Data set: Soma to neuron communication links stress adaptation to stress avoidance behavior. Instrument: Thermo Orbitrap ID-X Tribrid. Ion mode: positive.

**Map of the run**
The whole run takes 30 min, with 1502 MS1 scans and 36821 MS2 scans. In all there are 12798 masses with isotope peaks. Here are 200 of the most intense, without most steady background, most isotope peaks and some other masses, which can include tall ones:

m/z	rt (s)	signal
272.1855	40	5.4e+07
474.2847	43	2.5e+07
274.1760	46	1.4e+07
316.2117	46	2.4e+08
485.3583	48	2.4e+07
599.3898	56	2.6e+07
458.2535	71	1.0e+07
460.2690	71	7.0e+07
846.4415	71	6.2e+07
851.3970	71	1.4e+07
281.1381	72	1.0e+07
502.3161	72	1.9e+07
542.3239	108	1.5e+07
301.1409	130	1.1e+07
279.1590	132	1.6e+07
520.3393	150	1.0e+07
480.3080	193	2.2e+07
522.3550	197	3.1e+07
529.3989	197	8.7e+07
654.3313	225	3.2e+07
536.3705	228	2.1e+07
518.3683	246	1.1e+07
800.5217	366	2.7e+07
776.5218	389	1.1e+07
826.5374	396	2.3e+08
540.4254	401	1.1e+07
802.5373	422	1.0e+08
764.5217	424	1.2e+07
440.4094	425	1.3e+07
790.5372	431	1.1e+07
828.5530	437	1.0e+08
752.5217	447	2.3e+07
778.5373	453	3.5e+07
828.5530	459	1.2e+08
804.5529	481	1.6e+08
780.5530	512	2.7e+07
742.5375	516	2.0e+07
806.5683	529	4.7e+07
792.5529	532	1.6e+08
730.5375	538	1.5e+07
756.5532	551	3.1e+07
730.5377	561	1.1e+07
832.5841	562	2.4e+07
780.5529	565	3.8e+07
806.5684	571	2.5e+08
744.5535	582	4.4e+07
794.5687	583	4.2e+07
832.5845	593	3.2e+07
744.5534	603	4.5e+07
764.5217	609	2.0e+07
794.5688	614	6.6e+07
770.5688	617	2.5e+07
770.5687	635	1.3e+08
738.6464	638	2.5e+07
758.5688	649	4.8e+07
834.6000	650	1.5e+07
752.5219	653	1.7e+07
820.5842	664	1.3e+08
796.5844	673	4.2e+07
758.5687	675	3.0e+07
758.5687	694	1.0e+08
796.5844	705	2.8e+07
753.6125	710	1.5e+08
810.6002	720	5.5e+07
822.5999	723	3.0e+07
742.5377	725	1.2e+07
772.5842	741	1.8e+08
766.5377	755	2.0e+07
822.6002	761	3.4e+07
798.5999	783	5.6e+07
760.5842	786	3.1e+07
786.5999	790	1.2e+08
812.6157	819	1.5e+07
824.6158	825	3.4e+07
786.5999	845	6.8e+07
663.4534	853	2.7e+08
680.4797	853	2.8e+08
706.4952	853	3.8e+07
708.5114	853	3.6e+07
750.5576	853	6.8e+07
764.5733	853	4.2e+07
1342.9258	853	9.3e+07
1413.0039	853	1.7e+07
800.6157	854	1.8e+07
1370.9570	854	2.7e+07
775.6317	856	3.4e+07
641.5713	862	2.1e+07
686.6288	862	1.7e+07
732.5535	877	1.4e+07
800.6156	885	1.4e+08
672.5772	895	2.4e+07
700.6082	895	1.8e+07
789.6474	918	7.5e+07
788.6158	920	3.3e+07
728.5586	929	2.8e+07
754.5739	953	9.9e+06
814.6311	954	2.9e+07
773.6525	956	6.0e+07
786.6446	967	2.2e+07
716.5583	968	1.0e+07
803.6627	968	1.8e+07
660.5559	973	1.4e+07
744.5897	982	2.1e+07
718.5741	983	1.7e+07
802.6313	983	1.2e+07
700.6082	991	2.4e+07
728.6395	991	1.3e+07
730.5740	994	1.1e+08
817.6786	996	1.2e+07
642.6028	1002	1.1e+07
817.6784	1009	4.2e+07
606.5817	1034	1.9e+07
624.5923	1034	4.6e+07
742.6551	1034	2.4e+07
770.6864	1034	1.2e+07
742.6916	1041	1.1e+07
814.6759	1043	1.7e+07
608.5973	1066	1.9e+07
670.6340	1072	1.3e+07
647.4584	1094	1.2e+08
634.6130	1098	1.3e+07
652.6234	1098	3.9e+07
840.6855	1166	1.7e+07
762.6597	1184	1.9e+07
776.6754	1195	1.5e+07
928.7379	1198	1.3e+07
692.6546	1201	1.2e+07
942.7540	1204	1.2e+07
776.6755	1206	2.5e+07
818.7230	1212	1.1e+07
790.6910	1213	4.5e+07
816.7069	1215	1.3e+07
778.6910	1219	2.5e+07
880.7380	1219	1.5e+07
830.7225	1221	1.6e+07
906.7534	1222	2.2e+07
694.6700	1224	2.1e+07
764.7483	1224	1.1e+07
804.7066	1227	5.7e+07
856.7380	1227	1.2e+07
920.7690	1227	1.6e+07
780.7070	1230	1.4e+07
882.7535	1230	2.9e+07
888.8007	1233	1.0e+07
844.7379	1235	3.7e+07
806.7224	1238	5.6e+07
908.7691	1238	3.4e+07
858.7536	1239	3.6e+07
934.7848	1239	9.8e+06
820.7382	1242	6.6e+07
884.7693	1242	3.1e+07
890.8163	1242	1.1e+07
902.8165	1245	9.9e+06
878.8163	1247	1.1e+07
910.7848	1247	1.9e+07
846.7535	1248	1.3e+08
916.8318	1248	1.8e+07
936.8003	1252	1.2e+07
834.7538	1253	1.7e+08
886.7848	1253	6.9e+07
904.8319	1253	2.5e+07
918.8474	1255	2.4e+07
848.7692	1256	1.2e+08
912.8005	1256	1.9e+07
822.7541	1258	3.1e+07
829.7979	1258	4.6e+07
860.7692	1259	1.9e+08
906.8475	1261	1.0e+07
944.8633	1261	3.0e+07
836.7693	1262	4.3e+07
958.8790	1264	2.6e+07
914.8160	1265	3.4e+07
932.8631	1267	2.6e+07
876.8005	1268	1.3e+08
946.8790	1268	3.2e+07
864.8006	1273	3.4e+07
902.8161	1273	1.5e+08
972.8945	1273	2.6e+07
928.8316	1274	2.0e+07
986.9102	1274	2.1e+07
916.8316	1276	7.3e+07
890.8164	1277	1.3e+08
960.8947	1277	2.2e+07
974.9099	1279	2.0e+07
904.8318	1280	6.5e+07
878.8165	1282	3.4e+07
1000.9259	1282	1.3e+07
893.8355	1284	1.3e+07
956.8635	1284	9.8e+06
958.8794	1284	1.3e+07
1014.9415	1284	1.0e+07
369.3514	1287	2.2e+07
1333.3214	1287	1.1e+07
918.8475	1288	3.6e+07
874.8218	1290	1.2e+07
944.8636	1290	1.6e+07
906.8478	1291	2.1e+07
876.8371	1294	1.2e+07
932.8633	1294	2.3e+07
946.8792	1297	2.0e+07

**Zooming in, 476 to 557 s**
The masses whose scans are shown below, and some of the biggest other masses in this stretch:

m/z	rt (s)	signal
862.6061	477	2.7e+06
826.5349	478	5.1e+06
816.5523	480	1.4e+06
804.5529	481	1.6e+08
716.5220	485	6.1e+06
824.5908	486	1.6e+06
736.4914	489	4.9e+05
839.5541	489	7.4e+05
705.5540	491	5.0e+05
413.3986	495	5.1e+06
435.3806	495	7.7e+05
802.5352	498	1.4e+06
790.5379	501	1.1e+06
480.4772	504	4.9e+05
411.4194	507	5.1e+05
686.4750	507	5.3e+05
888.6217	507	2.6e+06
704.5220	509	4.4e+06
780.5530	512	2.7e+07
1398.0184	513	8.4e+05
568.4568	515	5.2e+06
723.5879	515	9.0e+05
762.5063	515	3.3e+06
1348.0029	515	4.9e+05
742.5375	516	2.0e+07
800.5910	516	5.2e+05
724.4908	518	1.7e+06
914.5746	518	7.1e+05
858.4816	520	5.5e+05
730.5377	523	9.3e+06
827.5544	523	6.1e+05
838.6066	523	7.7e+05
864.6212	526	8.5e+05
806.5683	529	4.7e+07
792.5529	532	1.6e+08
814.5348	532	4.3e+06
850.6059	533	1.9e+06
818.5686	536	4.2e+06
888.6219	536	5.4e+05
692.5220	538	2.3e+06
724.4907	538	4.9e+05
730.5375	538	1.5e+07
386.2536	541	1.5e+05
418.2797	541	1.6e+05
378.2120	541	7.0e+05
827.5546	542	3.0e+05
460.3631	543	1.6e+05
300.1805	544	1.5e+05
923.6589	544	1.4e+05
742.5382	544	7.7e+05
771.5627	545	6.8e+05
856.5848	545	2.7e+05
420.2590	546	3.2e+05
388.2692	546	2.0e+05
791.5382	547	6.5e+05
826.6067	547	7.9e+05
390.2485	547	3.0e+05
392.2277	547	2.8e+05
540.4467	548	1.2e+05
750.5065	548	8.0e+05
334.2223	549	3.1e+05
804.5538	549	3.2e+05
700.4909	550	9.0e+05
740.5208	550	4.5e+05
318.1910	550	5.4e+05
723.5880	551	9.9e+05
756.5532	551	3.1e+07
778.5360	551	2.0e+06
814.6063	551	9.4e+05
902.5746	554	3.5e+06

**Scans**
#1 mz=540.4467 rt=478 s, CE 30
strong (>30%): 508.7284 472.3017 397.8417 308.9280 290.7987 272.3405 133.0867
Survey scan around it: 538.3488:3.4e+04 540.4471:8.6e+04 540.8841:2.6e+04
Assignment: Ion formula C28H62NO8+; adduct and structure open. This scan alone may not settle the call. Some main peaks are unassigned, so the spectrum may be mixed.

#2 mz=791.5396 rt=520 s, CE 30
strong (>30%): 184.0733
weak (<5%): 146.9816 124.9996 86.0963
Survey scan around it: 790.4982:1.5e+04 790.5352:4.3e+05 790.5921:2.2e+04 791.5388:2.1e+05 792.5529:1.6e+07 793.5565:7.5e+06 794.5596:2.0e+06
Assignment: Ion formula probably C43H78NNaO8P+. Likely class: Glycerophospholipids. The selected precursor is its M+1 isotope peak.

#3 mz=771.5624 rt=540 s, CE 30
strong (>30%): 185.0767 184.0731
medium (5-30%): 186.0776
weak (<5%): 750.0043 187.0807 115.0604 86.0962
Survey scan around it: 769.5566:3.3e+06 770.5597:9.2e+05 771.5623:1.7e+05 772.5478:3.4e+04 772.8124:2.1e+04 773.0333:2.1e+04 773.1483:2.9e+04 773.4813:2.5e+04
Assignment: Probably PC 34:4, C42H76NO8P, as [M+NH4]+.
Peak assignments: 184.0731 = C5H15NO4P+ | 86.0962 = C5H12N+

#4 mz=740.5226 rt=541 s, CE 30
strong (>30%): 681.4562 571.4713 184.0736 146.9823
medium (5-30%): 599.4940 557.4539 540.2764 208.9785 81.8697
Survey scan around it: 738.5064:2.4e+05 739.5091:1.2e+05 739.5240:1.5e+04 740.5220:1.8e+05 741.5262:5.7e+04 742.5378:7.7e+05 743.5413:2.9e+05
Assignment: Ion formula C41H75NO8P+; adduct and structure open. Some main peaks are unassigned, so the spectrum may be mixed.

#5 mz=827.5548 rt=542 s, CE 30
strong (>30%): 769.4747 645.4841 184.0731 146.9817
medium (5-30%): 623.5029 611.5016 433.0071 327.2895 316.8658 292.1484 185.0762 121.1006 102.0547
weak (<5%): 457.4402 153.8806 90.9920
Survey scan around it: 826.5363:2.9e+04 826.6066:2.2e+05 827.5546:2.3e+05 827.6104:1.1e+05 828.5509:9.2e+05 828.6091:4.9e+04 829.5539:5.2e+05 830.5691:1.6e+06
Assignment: By mass alone: 121.1006 C9H13+, 102.0547 C4H8NO2+.

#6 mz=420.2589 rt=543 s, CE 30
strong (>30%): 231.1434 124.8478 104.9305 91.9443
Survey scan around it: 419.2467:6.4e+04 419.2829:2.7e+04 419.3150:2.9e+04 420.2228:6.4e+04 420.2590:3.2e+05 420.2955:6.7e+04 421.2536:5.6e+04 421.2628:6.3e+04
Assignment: Ion formula probably C20H38NO8+. Another ion of the same compound would help confirm this. Some main peaks are unassigned, so the spectrum may be mixed.

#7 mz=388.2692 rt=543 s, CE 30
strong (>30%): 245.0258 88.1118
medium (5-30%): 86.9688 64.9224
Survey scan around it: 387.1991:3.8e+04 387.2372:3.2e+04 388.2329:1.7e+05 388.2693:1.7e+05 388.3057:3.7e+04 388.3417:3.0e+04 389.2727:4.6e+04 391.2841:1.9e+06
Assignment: Ion formula probably C20H38NO6+. This scan alone may not settle the call. The spectrum may be mixed.
Peak assignments: 88.1118 = C5H14N+

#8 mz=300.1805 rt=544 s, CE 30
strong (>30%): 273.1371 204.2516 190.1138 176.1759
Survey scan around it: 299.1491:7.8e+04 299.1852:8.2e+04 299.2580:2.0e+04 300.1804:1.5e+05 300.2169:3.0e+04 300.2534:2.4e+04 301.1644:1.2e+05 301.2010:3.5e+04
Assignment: Ion formula probably C15H26NO5+. This scan alone may not settle the call. Some main peaks are unassigned, so the spectrum may be mixed.

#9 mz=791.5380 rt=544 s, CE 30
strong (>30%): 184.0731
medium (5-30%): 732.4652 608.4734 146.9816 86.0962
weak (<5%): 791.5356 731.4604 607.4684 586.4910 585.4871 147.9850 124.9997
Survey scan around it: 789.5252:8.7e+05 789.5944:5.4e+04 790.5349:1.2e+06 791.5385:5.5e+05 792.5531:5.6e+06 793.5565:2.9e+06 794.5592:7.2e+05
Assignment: Ion formula probably C43H78NNaO8P+. Likely class: Glycerophospholipids. The selected precursor is its M+1 isotope peak.

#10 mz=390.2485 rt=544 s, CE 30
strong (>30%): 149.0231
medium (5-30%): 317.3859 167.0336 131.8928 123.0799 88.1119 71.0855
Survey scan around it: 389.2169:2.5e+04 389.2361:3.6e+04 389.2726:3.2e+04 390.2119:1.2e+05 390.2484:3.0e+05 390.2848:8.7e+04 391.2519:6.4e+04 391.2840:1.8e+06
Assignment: By mass alone: 123.0799 C8H11O+, 88.1119 C5H14N+, 71.0855 C5H11+.

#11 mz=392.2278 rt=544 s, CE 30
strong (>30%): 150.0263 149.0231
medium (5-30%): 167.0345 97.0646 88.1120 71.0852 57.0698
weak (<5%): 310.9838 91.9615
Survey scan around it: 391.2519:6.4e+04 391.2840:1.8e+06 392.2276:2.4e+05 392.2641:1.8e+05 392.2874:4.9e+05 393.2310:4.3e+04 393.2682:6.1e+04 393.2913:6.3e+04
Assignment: Ion formula probably C18H34NO8+. The call may need more than this one scan. The spectrum may be mixed.
Peak assignments: 167.0345 = C8H7O4+ | 149.0231 = C8H5O3+ | 97.0646 = C6H9O+ | 71.0852 = C5H11+ | 57.0698 = C4H9+

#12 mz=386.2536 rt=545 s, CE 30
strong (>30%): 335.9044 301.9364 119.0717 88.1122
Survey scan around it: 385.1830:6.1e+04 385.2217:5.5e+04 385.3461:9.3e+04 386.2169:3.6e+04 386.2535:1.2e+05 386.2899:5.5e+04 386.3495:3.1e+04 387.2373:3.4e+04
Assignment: Ion formula probably C20H36NO6+. This scan alone may not settle the call. The spectrum may be mixed.

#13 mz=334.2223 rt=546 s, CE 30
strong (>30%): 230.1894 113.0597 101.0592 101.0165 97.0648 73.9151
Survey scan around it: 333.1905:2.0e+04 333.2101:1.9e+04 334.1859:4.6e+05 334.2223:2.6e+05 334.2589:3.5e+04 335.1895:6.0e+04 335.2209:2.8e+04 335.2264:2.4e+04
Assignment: Ion formula C16H32NO6+; adduct and structure open. This scan alone may not settle the call. The spectrum may be mixed.
Peak assignments: 113.0597 = C6H9O2+ | 101.0592 = C5H9O2+ | 97.0648 = C6H9O+

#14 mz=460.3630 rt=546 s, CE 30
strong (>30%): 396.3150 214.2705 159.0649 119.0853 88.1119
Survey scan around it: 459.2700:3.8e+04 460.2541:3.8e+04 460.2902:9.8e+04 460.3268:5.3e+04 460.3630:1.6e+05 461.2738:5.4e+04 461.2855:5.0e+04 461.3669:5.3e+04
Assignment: Ion formula C25H50NO6+; adduct and structure open. This scan alone may not settle the call. The spectrum may be mixed.
Peak assignments: 159.0649 = C7H11O4+ | 119.0853 = C9H11+

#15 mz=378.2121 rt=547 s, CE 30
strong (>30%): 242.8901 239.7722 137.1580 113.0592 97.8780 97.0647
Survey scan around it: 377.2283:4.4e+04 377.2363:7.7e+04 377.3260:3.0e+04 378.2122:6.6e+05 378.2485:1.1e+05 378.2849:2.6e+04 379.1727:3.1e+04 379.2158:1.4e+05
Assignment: Ion formula C17H32NO8+; adduct and structure open. This scan alone may not settle the call. Some main peaks are unassigned, so the spectrum may be mixed.

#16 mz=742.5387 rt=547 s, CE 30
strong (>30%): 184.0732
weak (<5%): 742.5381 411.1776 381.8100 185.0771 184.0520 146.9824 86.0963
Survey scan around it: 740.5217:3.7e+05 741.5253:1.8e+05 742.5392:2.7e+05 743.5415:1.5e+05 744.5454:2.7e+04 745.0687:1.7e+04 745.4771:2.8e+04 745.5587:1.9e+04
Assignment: Ion formula probably C41H77NO8P+.
Peak assignments: 742.5381 = C41H77NO8P+ (precursor) | 184.0732 = C5H15NO4P+

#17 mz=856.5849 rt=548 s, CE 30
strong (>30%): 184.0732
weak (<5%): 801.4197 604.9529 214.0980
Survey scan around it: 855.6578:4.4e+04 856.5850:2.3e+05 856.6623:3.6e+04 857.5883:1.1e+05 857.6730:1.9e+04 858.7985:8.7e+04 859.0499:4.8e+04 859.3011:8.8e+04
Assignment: Ion formula probably C50H83NO8P+. Likely class: Glycerophospholipids.
Peak assignments: 184.0732 = C5H15NO4P+

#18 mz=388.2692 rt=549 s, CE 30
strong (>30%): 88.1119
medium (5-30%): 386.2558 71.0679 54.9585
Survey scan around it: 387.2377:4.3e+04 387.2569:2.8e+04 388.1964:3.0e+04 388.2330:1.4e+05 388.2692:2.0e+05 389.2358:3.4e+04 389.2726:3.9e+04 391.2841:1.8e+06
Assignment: Ion formula probably C20H38NO6+. Another ion of the same compound would help confirm this. The spectrum may be mixed.
Peak assignments: 88.1119 = C5H14N+

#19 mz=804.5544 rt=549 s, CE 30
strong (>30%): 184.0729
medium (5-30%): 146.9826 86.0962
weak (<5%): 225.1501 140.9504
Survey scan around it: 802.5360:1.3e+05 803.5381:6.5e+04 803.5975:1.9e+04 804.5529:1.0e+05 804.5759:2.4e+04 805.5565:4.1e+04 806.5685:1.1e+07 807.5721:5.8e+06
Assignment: Ion formula probably C44H80NNaO8P+. Likely class: Glycerophospholipids.
Peak assignments: 86.0962 = C5H12N+

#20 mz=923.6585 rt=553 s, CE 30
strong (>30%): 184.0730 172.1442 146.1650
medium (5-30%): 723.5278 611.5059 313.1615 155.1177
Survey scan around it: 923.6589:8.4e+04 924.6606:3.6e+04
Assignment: By mass alone: 172.1442 C8H18N3O+, 155.1177 C8H15N2O+, 146.1650 C7H20N3+.

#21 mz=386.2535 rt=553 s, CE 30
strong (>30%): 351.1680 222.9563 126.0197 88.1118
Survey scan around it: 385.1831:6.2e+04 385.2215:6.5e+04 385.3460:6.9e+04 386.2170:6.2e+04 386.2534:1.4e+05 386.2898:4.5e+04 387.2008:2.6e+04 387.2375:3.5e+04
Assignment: Ion formula probably C20H36NO6+. This scan alone may not settle the call. The spectrum may be mixed.

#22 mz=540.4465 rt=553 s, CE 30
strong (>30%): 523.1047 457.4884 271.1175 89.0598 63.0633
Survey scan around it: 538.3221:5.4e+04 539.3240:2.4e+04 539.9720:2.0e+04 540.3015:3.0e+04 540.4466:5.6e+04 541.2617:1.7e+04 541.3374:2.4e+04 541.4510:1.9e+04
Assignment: Ion formula probably C28H62NO8+. This scan alone may not settle the call. Some main peaks are unassigned, so the spectrum may be mixed.

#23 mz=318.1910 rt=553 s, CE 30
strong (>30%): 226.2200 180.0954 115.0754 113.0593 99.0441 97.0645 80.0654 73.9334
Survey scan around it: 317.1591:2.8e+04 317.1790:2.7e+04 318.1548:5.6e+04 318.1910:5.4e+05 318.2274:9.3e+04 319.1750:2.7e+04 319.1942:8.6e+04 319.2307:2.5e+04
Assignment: Ion formula probably C15H28NO6+.
Peak assignments: 115.0754 = C6H11O2+ | 113.0593 = C6H9O2+ | 99.0441 = C5H7O2+ | 97.0645 = C6H9O+

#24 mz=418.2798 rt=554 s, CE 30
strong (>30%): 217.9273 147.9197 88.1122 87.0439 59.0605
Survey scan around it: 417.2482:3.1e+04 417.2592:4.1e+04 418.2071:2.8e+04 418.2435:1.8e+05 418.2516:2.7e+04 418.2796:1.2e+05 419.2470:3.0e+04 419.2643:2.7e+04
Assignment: Ion formula probably C21H40NO7+. This scan alone may not settle the call. Some main peaks are unassigned, so the spectrum may be mixed. The spectrum may be mixed.

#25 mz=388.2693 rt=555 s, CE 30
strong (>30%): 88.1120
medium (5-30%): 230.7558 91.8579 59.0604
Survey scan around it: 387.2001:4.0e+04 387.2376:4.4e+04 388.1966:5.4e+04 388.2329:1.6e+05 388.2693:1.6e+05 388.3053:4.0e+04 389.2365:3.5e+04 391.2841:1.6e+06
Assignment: Ion formula probably C20H38NO6+. Another ion of the same compound would help confirm this. The spectrum may be mixed.
Peak assignments: 88.1120 = C5H14N+

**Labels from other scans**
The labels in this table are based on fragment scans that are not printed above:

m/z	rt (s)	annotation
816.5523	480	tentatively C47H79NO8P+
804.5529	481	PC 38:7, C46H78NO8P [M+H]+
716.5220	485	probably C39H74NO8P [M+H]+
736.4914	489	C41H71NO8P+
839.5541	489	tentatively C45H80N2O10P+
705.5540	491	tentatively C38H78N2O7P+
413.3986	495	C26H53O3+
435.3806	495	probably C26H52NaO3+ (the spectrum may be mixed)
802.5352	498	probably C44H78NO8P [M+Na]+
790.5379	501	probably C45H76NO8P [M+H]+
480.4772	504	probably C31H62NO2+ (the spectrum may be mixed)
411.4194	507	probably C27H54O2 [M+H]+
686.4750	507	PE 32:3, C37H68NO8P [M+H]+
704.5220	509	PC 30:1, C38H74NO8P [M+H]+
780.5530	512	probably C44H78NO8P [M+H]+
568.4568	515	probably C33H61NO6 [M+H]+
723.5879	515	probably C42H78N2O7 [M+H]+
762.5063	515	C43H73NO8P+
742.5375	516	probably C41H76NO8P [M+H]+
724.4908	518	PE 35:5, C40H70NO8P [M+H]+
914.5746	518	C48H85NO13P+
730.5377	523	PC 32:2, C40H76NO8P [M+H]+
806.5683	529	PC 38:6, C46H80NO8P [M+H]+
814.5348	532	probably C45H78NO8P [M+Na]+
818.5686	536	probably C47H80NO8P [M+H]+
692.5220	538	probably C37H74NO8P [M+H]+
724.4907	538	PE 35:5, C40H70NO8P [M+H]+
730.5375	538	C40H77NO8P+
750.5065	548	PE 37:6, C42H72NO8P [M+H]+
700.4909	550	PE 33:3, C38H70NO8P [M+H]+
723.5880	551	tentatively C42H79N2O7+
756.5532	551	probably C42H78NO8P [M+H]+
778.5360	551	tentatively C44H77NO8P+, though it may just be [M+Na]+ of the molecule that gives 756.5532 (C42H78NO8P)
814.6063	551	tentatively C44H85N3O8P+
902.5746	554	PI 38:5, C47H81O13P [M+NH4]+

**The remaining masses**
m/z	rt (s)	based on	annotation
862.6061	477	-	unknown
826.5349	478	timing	probably [M+Na]+ of the molecule that gives 804.5529 (PC 38:7)
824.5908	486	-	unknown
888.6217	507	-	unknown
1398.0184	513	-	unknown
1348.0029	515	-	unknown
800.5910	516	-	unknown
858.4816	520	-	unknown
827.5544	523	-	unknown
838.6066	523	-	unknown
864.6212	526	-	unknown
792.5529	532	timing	probably [M+H]+ of the molecule that gives 814.5348 (C45H78NO8P)
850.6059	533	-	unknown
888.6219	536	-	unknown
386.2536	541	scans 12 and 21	tentatively C20H36NO6+ (the spectrum may be mixed)
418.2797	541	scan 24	tentatively C21H40NO7+ (the spectrum may be mixed)
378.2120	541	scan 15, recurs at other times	probably C17H32NO8+ (the spectrum may be mixed) (perhaps background, or a peak's tail)
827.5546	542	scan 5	unknown
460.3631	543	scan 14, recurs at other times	probably C25H50NO6+ (the spectrum may be mixed) (perhaps background, or a peak's tail)
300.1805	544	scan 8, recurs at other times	tentatively C15H26NO5+ (the spectrum may be mixed) (perhaps background, or a peak's tail)
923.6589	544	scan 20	unknown
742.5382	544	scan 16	tentatively C41H77NO8P+
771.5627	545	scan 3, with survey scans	probably an isotope peak of 768.5531, and not the ion that its scan alone suggests
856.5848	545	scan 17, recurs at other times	tentatively C50H83NO8P+ (perhaps background, or a peak's tail)
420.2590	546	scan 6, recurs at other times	tentatively C20H38NO8+ (the spectrum may be mixed) (perhaps background, or a peak's tail)
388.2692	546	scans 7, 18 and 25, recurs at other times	tentatively C20H38NO6+ (the spectrum may be mixed) (perhaps background, or a peak's tail)
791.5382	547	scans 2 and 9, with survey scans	probably an isotope peak of 790.5351
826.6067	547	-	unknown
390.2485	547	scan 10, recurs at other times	unknown (perhaps background, or a peak's tail)
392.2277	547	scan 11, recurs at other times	tentatively C18H34NO8+ (the spectrum may be mixed) (perhaps background, or a peak's tail)
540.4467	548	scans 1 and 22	probably C28H62NO8+ (the spectrum may be mixed)
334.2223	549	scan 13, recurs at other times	probably C16H32NO6+ (the spectrum may be mixed) (perhaps background, or a peak's tail)
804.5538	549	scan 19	tentatively C44H80NNaO8P+
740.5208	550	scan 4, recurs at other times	probably C41H75NO8P+ (the spectrum may be mixed) (perhaps background, or a peak's tail)
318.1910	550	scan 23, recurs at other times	tentatively C15H28NO6+ (perhaps background, or a peak's tail)

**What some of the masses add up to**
- At 481 s, 2 masses probably come from one molecule, PC 38:7 (C46H78NO8P): 804.5529 [M+H]+ and 826.5349 [M+Na]+.
- At 532 s, 2 masses probably come from one molecule, C45H78NO8P: 814.5348 [M+Na]+ and 792.5529 [M+H]+.